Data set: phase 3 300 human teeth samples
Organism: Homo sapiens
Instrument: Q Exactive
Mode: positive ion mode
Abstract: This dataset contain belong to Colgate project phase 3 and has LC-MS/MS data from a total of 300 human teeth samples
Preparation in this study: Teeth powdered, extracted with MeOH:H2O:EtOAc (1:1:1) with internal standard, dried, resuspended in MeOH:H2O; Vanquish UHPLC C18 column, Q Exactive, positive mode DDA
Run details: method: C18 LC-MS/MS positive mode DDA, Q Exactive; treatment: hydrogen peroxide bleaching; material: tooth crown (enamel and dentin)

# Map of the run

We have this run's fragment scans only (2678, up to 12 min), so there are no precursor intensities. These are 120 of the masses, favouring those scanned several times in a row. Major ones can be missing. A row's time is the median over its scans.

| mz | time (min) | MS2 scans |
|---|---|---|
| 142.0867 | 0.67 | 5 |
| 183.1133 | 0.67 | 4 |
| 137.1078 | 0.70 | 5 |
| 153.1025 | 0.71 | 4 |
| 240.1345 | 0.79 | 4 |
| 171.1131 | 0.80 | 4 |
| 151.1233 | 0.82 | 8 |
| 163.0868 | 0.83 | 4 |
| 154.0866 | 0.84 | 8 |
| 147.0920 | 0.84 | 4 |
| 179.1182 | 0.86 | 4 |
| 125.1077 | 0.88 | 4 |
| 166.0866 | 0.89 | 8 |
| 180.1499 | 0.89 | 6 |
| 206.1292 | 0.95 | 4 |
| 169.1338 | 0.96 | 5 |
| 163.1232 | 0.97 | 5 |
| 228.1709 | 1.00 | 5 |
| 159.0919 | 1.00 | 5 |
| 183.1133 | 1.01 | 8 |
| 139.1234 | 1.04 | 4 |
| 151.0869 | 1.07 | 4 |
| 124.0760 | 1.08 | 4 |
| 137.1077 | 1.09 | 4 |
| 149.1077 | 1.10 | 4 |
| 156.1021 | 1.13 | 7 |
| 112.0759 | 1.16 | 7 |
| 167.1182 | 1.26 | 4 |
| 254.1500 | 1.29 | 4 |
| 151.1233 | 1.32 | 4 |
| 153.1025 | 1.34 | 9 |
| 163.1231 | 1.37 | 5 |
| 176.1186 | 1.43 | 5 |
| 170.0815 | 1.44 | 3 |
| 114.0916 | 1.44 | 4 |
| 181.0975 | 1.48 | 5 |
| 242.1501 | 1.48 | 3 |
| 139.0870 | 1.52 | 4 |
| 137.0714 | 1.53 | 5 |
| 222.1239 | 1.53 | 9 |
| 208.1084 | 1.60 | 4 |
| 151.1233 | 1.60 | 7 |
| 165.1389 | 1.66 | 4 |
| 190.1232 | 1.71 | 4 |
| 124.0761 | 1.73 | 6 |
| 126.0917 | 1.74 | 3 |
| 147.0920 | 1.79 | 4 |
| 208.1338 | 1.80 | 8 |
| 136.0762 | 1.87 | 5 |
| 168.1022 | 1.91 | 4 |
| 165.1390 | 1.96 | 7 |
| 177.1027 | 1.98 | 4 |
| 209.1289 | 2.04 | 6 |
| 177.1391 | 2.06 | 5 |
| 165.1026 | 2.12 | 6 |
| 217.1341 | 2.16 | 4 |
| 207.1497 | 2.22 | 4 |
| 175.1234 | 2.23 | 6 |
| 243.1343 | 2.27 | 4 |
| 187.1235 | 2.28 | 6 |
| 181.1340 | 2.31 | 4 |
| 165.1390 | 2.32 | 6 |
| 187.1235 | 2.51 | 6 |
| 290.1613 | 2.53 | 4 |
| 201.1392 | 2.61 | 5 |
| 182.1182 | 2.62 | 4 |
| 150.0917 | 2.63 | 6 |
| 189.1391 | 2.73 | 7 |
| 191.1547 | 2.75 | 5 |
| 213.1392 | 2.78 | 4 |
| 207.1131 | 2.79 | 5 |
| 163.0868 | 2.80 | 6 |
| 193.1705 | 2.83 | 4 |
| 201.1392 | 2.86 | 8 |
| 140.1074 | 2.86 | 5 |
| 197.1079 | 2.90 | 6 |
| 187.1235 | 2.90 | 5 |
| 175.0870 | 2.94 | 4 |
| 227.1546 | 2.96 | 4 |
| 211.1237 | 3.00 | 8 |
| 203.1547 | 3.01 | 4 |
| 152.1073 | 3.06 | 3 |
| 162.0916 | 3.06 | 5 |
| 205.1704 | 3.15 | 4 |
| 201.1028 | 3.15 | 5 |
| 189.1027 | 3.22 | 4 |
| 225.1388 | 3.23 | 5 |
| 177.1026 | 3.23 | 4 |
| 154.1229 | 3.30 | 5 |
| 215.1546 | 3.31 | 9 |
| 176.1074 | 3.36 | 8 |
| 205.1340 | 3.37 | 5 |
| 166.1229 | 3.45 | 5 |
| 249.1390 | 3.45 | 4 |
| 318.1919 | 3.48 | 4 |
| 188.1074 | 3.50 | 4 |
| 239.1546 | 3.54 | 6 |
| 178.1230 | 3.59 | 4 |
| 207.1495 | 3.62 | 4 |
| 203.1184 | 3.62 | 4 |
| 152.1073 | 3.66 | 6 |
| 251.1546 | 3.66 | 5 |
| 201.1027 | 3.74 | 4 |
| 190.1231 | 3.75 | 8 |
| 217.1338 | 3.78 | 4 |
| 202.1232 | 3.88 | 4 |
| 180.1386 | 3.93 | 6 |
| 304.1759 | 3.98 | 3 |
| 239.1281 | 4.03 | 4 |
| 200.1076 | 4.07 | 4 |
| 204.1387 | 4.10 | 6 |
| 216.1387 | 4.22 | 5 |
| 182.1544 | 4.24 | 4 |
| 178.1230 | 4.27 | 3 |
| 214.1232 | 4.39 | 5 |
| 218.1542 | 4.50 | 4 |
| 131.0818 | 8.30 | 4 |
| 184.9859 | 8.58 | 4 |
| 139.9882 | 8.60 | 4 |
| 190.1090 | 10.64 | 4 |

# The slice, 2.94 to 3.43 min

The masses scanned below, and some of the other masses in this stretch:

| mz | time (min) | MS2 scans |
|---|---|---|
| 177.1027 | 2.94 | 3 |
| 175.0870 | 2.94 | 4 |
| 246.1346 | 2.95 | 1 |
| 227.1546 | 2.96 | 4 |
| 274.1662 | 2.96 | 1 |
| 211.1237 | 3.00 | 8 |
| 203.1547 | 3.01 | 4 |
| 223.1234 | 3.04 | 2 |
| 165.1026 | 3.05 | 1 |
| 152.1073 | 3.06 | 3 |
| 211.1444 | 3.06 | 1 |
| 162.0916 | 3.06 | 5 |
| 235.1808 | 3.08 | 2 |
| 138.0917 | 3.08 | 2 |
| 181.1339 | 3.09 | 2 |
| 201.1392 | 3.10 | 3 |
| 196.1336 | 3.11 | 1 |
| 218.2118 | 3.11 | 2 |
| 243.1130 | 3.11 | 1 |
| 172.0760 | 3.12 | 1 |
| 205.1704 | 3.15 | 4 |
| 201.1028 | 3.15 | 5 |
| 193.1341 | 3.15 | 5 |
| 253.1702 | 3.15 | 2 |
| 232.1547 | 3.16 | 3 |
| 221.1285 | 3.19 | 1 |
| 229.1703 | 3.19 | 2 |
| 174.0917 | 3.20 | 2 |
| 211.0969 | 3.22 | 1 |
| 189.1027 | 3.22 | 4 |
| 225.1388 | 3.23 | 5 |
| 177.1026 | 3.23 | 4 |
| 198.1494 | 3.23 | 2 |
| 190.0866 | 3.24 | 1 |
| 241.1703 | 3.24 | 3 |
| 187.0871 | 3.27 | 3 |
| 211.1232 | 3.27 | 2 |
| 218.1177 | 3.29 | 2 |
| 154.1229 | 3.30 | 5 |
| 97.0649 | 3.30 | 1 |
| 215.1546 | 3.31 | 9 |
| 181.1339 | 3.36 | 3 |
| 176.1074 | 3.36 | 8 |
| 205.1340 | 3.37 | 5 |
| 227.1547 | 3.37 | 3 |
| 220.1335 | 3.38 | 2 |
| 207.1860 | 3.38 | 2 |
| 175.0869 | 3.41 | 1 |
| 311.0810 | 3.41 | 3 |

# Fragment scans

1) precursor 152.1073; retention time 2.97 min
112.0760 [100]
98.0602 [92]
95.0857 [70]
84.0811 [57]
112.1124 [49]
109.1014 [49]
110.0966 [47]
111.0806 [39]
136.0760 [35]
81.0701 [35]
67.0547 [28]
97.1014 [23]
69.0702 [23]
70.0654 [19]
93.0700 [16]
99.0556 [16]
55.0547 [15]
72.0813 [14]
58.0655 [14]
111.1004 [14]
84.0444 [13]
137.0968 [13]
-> Composition C9H14NO+; not identified further.
Peaks:
- m/z 55.0547 C4H7+ (C5H7NO lost)
- m/z 58.0655 C3H8N+ (C6H6O lost)
- m/z 67.0547 C5H7+ (C4H7NO lost)
- m/z 69.0702 C5H9+ (C4H5NO lost)
- m/z 70.0654 C4H8N+ (C5H6O lost)
- m/z 72.0813 C4H10N+ (C5H4O lost)
- m/z 81.0701 C6H9+ (C3H5NO lost)
- m/z 84.0444 C4H6NO+ (C5H8 lost)
- m/z 84.0811 C5H10N+ (C4H4O lost)
- m/z 93.0700 C7H9+ (C2H5NO lost)
- m/z 95.0857 C7H11+ (C2H3NO lost)
- m/z 97.1014 C7H13+ (C2HNO lost)
- m/z 98.0602 C5H8NO+ (C4H6 lost)
- m/z 109.1014 C8H13+ (HNCO lost)
- m/z 110.0966 C7H12N+ (C2H2O lost)
- m/z 111.0806 C7H11O+ (C2H3N lost)
- m/z 112.0760 C6H10NO+ (C3H4 lost)
- m/z 136.0760 C8H10NO+ (CH4 lost)

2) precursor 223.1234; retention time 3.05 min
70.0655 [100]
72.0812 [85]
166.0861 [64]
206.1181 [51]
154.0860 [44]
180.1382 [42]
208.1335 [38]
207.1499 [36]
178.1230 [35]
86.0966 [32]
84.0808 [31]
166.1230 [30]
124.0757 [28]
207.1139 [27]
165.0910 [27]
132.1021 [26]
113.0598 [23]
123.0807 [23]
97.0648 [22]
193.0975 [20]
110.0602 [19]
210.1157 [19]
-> Ion formula probably C15H15N2+. Some main peaks are unassigned, so the spectrum may be mixed.

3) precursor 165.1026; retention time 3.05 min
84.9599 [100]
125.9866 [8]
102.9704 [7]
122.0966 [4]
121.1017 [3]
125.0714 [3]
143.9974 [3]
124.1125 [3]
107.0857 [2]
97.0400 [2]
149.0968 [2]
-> Composition C9H13N2O+; not identified further. A better scan would help confirm this. Some main peaks are unassigned, so the spectrum may be mixed.

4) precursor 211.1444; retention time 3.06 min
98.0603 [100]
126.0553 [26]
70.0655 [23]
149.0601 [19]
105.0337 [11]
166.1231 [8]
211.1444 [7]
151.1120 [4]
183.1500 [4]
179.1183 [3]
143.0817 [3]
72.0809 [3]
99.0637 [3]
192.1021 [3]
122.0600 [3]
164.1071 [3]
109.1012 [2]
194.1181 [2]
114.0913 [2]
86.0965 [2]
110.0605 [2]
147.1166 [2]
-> Composition C11H19N2O2+; not identified further. Class: Carboxylic acids and derivatives.
Peaks:
- m/z 70.0655 C4H8N+ (C7H11NO2 lost)
- m/z 98.0603 C5H8NO+ (C6H11NO lost)
- m/z 105.0337 C7H5O+
- m/z 126.0553 C6H8NO2+ (C5H11N lost)
- m/z 151.1120 C10H15O+ (CH4N2O lost)
- m/z 166.1231 C10H16NO+ (CH3NO lost)
- m/z 211.1444 C11H19N2O2+ (precursor)

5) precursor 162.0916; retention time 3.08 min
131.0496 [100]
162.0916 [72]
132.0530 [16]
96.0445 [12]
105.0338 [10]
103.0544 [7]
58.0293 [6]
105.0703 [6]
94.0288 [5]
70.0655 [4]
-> Composition C10H12NO+; not identified further.
Peaks:
- m/z 58.0293 C2H4NO+ (C8H8 lost)
- m/z 94.0288 C5H4NO+ (C5H8 lost)
- m/z 96.0445 C5H6NO+ (C5H6 lost)
- m/z 103.0544 C8H7+ (C2H5NO lost)
- m/z 105.0338 C7H5O+ (C3H7N lost)
- m/z 105.0703 C8H9+ (C2H3NO lost)
- m/z 131.0496 C9H7O+ (CH5N lost)
- m/z 162.0916 C10H12NO+ (precursor)

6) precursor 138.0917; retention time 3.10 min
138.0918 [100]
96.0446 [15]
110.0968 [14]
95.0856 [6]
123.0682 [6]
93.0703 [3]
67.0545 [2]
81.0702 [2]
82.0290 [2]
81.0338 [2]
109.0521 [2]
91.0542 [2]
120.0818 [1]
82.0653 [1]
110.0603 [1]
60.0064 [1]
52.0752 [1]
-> Composition C8H12NO+; not identified further.
Peaks:
- m/z 67.0545 C5H7+ (C3H5NO lost)
- m/z 81.0338 C5H5O+ (C3H7N lost)
- m/z 81.0702 C6H9+ (C2H3NO lost)
- m/z 82.0290 C4H4NO+ (C4H8 lost)
- m/z 82.0653 C5H8N+ (C3H4O lost)
- m/z 91.0542 C7H7+ (CH5NO lost)
- m/z 93.0703 C7H9+ (CH3NO lost)
- m/z 95.0856 C7H11+ (HNCO lost)
- m/z 96.0446 C5H6NO+ (C3H6 lost)
- m/z 109.0521 C6H7NO+•
- m/z 110.0603 C6H8NO+ (C2H4 lost)
- m/z 110.0968 C7H12N+ (CO lost)
- m/z 120.0818 C8H10N+ (H2O lost)
- m/z 123.0682 C7H9NO+•
- m/z 138.0918 C8H12NO+ (precursor)

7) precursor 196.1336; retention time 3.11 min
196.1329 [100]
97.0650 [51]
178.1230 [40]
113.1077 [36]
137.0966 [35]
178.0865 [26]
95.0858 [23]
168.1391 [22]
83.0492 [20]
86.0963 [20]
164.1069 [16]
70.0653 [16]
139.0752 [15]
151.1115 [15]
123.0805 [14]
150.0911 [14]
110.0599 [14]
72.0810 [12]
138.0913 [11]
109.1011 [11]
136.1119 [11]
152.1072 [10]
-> Composition C11H18NO2+; not identified further.
Peaks:
- m/z 70.0653 C4H8N+ (C7H10O2 lost)
- m/z 72.0810 C4H10N+ (C7H8O2 lost)
- m/z 83.0492 C5H7O+ (C6H11NO lost)
- m/z 86.0963 C5H12N+ (C6H6O2 lost)
- m/z 95.0858 C7H11+ (C4H7NO2 lost)
- m/z 97.0650 C6H9O+ (C5H9NO lost)
- m/z 109.1011 C8H13+ (C3H5NO2 lost)
- m/z 110.0599 C6H8NO+ (C5H10O lost)
- m/z 123.0805 C8H11O+ (C3H7NO lost)
- m/z 136.1119 C9H14N+ (C2H4O2 lost)
- m/z 137.0966 C9H13O+ (C2H5NO lost)
- m/z 138.0913 C8H12NO+ (C3H6O lost)
- m/z 139.0752 C8H11O2+ (C3H7N lost)
- m/z 150.0911 C9H12NO+ (C2H6O lost)
- m/z 151.1115 C10H15O+ (CH3NO lost)
- m/z 152.1072 C9H14NO+ (C2H4O lost)
- m/z 164.1069 C10H14NO+ (CH4O lost)
- m/z 168.1391 C10H18NO+ (CO lost)
- m/z 178.1230 C11H16NO+ (H2O lost)
- m/z 196.1329 C11H18NO2+ (precursor)

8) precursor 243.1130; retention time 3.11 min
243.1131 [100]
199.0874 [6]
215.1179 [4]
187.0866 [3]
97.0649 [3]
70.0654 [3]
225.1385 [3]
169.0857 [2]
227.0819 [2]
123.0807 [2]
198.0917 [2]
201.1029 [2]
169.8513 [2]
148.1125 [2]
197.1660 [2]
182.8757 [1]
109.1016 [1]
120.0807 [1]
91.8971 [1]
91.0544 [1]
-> Composition C14H15N2O2+; not identified further. Class: Carboxylic acids and derivatives.
Peaks:
- m/z 70.0654 C4H8N+ (C10H7NO2 lost)
- m/z 91.0544 C7H7+ (C7H8N2O2 lost)
- m/z 97.0649 C6H9O+ (C8H6N2O lost)
- m/z 120.0807 C8H10N+ (C6H5NO2 lost)
- m/z 123.0807 C8H11O+ (C6H4N2O lost)
- m/z 187.0866 C11H11N2O+ (C3H4O lost)
- m/z 198.0917 C13H12NO+ (CH3NO lost)
- m/z 199.0874 C12H11N2O+ (C2H4O lost)
- m/z 201.1029 C12H13N2O+ (C2H2O lost)
- m/z 215.1179 C13H15N2O+ (CO lost)
- m/z 227.0819 C13H11N2O2+ (CH4 lost)
- m/z 243.1131 C14H15N2O2+ (precursor)

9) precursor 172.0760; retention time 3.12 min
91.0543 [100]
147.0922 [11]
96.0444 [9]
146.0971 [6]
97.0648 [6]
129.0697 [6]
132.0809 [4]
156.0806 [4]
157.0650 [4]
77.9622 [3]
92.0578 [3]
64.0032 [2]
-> Composition C11H10NO+; not identified further.
Peaks:
- m/z 91.0543 C7H7+ (C4H3NO lost)
- m/z 96.0444 C5H6NO+ (C6H4 lost)
- m/z 129.0697 C10H9+ (HNCO lost)

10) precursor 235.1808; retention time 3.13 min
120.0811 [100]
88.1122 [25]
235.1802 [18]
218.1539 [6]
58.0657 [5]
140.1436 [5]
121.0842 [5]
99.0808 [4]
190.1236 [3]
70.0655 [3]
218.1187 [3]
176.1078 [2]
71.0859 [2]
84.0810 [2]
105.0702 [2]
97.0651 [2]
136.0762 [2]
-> Ion C14H23N2O+, likely [M+H]+ of C14H22N2O; structure open. Class: Carboxylic acids and derivatives.
Peaks:
- m/z 58.0657 C3H8N+ (C11H15NO lost)
- m/z 88.1122 C5H14N+ (C9H9NO lost)
- m/z 99.0808 C6H11O+ (C8H12N2 lost)
- m/z 120.0811 C8H10N+ (C6H13NO lost)
- m/z 140.1436 C9H18N+ (C5H5NO lost)
- m/z 218.1539 C14H20NO+ (NH3 lost)
- m/z 235.1802 C14H23N2O+ (precursor)

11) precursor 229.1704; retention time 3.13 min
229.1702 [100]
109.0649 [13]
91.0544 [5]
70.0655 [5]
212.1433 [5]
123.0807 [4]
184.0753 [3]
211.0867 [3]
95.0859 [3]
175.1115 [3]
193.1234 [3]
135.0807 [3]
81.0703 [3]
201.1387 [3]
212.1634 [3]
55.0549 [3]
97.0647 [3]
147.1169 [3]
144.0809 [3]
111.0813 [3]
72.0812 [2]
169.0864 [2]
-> Ion formula probably C15H21N2+.

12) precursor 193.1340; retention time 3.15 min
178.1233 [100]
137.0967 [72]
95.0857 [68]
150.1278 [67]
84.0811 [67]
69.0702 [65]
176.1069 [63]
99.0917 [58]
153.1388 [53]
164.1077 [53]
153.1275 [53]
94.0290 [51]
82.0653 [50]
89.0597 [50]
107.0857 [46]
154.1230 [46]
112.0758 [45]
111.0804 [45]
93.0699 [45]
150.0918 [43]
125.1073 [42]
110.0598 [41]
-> Ion formula probably C11H17N2O+. A better scan would help confirm this.
Peaks:
- m/z 69.0702 C5H9+ (C6H8N2O lost)
- m/z 82.0653 C5H8N+ (C6H9NO lost)
- m/z 84.0811 C5H10N+ (C6H7NO lost)
- m/z 93.0699 C7H9+ (C4H8N2O lost)
- m/z 94.0290 C5H4NO+ (C6H13N lost)
- m/z 95.0857 C7H11+ (C4H6N2O lost)
- m/z 99.0917 C5H11N2+ (C6H6O lost)
- m/z 107.0857 C8H11+ (C3H6N2O lost)
- m/z 110.0598 C6H8NO+ (C5H9N lost)
- m/z 111.0804 C7H11O+ (C4H6N2 lost)
- m/z 112.0758 C6H10NO+ (C5H7N lost)
- m/z 125.1073 C7H13N2+ (C4H4O lost)
- m/z 137.0967 C9H13O+ (C2H4N2 lost)
- m/z 150.0918 C9H12NO+ (C2H5N lost)
- m/z 150.1278 C10H16N+ (HNCO lost)
- m/z 153.1275 C10H17O+ (CN2 lost)
- m/z 154.1230 C9H16NO+ (C2HN lost)
- m/z 164.1077 C10H14NO+ (CH3N lost)
- m/z 176.1069 C11H14NO+ (NH3 lost)

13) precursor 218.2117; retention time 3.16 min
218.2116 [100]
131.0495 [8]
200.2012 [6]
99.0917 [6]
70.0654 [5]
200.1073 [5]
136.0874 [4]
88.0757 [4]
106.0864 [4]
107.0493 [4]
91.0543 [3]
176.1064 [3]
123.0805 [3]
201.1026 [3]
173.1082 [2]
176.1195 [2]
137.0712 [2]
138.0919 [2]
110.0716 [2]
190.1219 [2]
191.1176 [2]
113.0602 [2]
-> Composition C12H28NO2+; not identified further.

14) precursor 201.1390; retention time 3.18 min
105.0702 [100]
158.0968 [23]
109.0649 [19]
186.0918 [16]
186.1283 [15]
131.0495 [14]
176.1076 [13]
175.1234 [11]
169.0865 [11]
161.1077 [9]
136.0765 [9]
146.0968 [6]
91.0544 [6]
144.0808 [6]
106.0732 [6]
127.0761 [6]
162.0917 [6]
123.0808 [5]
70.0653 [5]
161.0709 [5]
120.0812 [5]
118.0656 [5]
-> Ion formula probably C13H17N2+.
Peaks:
- m/z 70.0653 C4H8N+ (C9H9N lost)
- m/z 91.0544 C7H7+ (C6H10N2 lost)
- m/z 105.0702 C8H9+ (C5H8N2 lost)
- m/z 118.0656 C8H8N+ (C5H9N lost)
- m/z 120.0812 C8H10N+ (C5H7N lost)
- m/z 144.0808 C10H10N+ (C3H7N lost)
- m/z 146.0968 C10H12N+ (C3H5N lost)
- m/z 158.0968 C11H12N+ (C2H5N lost)
- m/z 161.1077 C10H13N2+ (C3H4 lost)
- m/z 175.1234 C11H15N2+ (C2H2 lost)

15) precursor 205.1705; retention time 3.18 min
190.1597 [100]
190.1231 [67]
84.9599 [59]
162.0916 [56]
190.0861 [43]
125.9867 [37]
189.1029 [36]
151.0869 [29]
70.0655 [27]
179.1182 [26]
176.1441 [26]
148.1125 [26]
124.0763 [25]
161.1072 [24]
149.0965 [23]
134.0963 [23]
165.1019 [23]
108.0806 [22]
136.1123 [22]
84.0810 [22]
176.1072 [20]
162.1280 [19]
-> Ion formula probably C13H21N2+. A better scan would help confirm this. Some main peaks are unassigned, so the spectrum may be mixed.

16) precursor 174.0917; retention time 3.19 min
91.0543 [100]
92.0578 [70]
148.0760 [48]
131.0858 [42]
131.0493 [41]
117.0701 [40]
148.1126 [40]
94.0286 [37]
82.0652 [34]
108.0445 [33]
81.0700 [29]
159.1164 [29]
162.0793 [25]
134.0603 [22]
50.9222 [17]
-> Composition C11H12NO+; not identified further.
Peaks:
- m/z 81.0700 C6H9+ (C5H3NO lost)
- m/z 82.0652 C5H8N+ (C6H4O lost)
- m/z 91.0543 C7H7+ (C4H5NO lost)
- m/z 94.0286 C5H4NO+ (C6H8 lost)
- m/z 108.0445 C6H6NO+ (C5H6 lost)
- m/z 117.0701 C9H9+ (C2H3NO lost)
- m/z 131.0493 C9H7O+ (C2H5N lost)
- m/z 131.0858 C10H11+ (HNCO lost)
- m/z 134.0603 C8H8NO+ (C3H4 lost)
- m/z 148.0760 C9H10NO+ (C2H2 lost)

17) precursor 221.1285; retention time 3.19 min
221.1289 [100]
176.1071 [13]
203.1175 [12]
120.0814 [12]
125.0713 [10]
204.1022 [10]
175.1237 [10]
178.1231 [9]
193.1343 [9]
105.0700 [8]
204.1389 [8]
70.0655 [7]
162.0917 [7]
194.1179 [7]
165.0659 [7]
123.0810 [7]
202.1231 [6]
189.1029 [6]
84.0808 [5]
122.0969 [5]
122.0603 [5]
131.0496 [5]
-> Ion C12H17N2O2+, likely [M+H]+ of C12H16N2O2; structure open.
Peaks:
- m/z 70.0655 C4H8N+ (C8H9NO2 lost)
- m/z 84.0808 C5H10N+ (C7H7NO2 lost)
- m/z 105.0700 C8H9+ (C4H8N2O2 lost)
- m/z 120.0814 C8H10N+ (C4H7NO2 lost)
- m/z 122.0603 C7H8NO+ (C5H9NO lost)
- m/z 122.0969 C8H12N+ (C4H5NO2 lost)
- m/z 123.0810 C8H11O+ (C4H6N2O lost)
- m/z 125.0713 C6H9N2O+ (C6H8O lost)
- m/z 131.0496 C9H7O+ (C3H10N2O lost)
- m/z 162.0917 C10H12NO+ (C2H5NO lost)
- m/z 165.0659 C8H9N2O2+ (C4H8 lost)
- m/z 175.1237 C11H15N2+ (CH2O2 lost)
- m/z 176.1071 C11H14NO+ (CH3NO lost)
- m/z 178.1231 C11H16NO+ (HNCO lost)
- m/z 189.1029 C11H13N2O+ (CH4O lost)
- m/z 193.1343 C11H17N2O+ (CO lost)
- m/z 194.1179 C11H16NO2+ (HCN lost)
- m/z 203.1175 C12H15N2O+ (H2O lost)
- m/z 204.1022 C12H14NO2+ (NH3 lost)
- m/z 221.1289 C12H17N2O2+ (precursor)

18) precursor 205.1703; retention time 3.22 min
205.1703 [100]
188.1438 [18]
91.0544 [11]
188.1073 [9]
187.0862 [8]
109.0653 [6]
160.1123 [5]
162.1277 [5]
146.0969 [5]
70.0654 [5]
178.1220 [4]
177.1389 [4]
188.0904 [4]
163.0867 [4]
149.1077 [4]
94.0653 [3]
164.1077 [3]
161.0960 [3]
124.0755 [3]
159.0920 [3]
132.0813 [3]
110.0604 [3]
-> Ion formula probably C13H21N2+.
Peaks:
- m/z 70.0654 C4H8N+ (C9H13N lost)
- m/z 91.0544 C7H7+ (C6H14N2 lost)
- m/z 94.0653 C6H8N+ (C7H13N lost)
- m/z 132.0813 C9H10N+ (C4H11N lost)
- m/z 146.0969 C10H12N+ (C3H9N lost)
- m/z 149.1077 C9H13N2+ (C4H8 lost)
- m/z 160.1123 C11H14N+ (C2H7N lost)
- m/z 162.1277 C11H16N+ (C2H5N lost)
- m/z 177.1389 C11H17N2+ (C2H4 lost)
- m/z 188.1438 C13H18N+ (NH3 lost)
- m/z 205.1703 C13H21N2+ (precursor)

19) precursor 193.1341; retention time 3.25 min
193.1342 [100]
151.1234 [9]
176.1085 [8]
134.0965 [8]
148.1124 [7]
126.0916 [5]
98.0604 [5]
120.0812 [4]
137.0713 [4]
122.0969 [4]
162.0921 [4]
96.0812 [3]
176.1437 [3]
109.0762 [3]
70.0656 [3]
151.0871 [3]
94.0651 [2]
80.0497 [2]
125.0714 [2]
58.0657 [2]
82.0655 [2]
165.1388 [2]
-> Ion formula probably C11H17N2O+.
Peaks:
- m/z 58.0657 C3H8N+ (C8H9NO lost)
- m/z 70.0656 C4H8N+ (C7H9NO lost)
- m/z 80.0497 C5H6N+ (C6H11NO lost)
- m/z 82.0655 C5H8N+ (C6H9NO lost)
- m/z 94.0651 C6H8N+ (C5H9NO lost)
- m/z 96.0812 C6H10N+ (C5H7NO lost)
- m/z 98.0604 C5H8NO+ (C6H9N lost)
- m/z 109.0762 C6H9N2+ (C5H8O lost)
- m/z 120.0812 C8H10N+ (C3H7NO lost)
- m/z 122.0969 C8H12N+ (C3H5NO lost)
- m/z 125.0714 C6H9N2O+ (C5H8 lost)
- m/z 126.0916 C7H12NO+ (C4H5N lost)
- m/z 134.0965 C9H12N+ (C2H5NO lost)
- m/z 137.0713 C7H9N2O+ (C4H8 lost)
- m/z 148.1124 C10H14N+ (CH3NO lost)
- m/z 151.0871 C8H11N2O+ (C3H6 lost)
- m/z 151.1234 C9H15N2+ (C2H2O lost)
- m/z 162.0921 C10H12NO+ (CH5N lost)
- m/z 165.1388 C10H17N2+ (CO lost)
- m/z 193.1342 C11H17N2O+ (precursor)

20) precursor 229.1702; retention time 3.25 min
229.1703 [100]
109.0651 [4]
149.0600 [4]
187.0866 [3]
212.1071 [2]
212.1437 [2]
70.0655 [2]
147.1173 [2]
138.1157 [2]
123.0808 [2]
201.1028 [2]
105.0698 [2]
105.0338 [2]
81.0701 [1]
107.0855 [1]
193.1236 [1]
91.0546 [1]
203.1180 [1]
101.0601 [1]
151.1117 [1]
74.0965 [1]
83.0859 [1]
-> Mass differences fit NH3 to 212.1437. Low-mass fragments fit 147.1173 C11H15+, 107.0855 C8H11+, 105.0698 C8H9+, 91.0546 C7H7+, 83.0859 C6H11+, 81.0701 C6H9+, 70.0655 C4H8N+.

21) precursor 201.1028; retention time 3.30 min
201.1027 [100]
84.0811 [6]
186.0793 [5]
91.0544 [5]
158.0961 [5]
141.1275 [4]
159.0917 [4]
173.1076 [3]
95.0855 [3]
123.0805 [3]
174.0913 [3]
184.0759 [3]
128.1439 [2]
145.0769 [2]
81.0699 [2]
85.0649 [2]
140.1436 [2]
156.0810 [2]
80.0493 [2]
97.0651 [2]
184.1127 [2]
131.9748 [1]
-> Formula only (level 4): ion C12H13N2O+; adduct uncertain.
Peaks:
- m/z 80.0493 C5H6N+ (C7H7NO lost)
- m/z 81.0699 C6H9+ (C6H4N2O lost)
- m/z 85.0649 C5H9O+ (C7H4N2 lost)
- m/z 91.0544 C7H7+ (C5H6N2O lost)
- m/z 97.0651 C6H9O+ (C6H4N2 lost)
- m/z 123.0805 C8H11O+ (C4H2N2 lost)
- m/z 145.0769 C9H9N2+ (C3H4O lost)
- m/z 156.0810 C11H10N+ (CH3NO lost)
- m/z 158.0961 C11H12N+ (HNCO lost)
- m/z 159.0917 C10H11N2+ (C2H2O lost)
- m/z 173.1076 C11H13N2+ (CO lost)
- m/z 174.0913 C11H12NO+ (HCN lost)
- m/z 184.0759 C12H10NO+ (NH3 lost)
- m/z 186.0793 C11H10N2O+•
- m/z 201.1027 C12H13N2O+ (precursor)

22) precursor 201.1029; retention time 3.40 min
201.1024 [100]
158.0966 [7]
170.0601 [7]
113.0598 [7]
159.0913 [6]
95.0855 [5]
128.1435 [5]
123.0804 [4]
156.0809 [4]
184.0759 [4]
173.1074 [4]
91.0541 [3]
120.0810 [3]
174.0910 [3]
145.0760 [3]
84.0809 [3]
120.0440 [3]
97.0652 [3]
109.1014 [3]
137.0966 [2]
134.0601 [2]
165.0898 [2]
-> Mass differences fit CH5N to 170.0601, C2H2O to 159.0913, HNCO to 158.0966, CH3NO to 156.0809. Low-mass fragments fit 173.1074 C11H13N2+, 158.0966 C11H12N+, 156.0809 C11H10N+, 145.0760 C9H9N2+, 137.0966 C9H13O+, 123.0804 C8H11O+, 120.0810 C8H10N+, 109.1014 C8H13+, 97.0652 C6H9O+, 95.0855 C7H11+, 91.0541 C7H7+.

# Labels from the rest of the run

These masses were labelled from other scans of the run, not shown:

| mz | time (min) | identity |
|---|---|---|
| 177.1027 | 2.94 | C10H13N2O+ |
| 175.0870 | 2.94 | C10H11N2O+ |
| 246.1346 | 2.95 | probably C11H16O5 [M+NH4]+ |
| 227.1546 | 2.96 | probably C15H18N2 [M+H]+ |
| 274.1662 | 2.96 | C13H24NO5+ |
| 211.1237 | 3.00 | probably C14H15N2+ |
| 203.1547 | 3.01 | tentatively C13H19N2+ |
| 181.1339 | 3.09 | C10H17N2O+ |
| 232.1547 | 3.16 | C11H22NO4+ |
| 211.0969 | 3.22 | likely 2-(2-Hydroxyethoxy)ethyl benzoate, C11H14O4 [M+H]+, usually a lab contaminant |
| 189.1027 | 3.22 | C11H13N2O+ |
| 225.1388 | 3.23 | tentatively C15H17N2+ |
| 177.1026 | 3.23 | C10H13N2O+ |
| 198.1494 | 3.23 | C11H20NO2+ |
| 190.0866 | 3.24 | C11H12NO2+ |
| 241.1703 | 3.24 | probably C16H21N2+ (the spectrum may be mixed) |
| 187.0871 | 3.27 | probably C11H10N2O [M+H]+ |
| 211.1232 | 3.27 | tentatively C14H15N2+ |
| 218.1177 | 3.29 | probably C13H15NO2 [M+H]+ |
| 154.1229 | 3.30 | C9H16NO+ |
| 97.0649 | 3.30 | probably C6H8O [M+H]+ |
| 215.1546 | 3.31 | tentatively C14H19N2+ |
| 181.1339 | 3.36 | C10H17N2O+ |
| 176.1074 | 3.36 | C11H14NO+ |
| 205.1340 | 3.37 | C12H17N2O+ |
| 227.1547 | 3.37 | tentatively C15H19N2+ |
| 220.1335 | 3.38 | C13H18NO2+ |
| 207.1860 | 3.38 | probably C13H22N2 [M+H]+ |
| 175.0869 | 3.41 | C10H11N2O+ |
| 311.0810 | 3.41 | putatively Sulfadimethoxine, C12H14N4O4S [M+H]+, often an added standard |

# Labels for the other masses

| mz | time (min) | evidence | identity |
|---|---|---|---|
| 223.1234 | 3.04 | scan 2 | tentatively C15H15N2+ (the spectrum may be mixed) |
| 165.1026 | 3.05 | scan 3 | probably C9H13N2O+ (the spectrum may be mixed) |
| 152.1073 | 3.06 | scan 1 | C9H14NO+ |
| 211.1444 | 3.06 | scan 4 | C11H19N2O2+ |
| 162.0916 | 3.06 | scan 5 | C10H12NO+ |
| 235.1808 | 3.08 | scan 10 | probably C14H22N2O [M+H]+ |
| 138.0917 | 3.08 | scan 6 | C8H12NO+ |
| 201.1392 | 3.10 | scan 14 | tentatively C13H17N2+ |
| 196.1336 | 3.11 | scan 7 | C11H18NO2+ |
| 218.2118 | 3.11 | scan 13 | probably C12H28NO2+ |
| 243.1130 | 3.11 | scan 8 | C14H15N2O2+ |
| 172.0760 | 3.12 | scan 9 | C11H10NO+ |
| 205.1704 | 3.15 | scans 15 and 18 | tentatively C13H21N2+ (the spectrum may be mixed) |
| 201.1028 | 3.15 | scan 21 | C12H13N2O+ |
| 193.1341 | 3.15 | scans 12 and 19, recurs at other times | tentatively C11H17N2O+ (perhaps background, or a peak's tail) |
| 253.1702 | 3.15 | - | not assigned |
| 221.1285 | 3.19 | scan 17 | probably C12H16N2O2 [M+H]+ |
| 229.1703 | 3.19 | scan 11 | tentatively C15H21N2+ |
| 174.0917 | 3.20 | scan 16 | C11H12NO+ |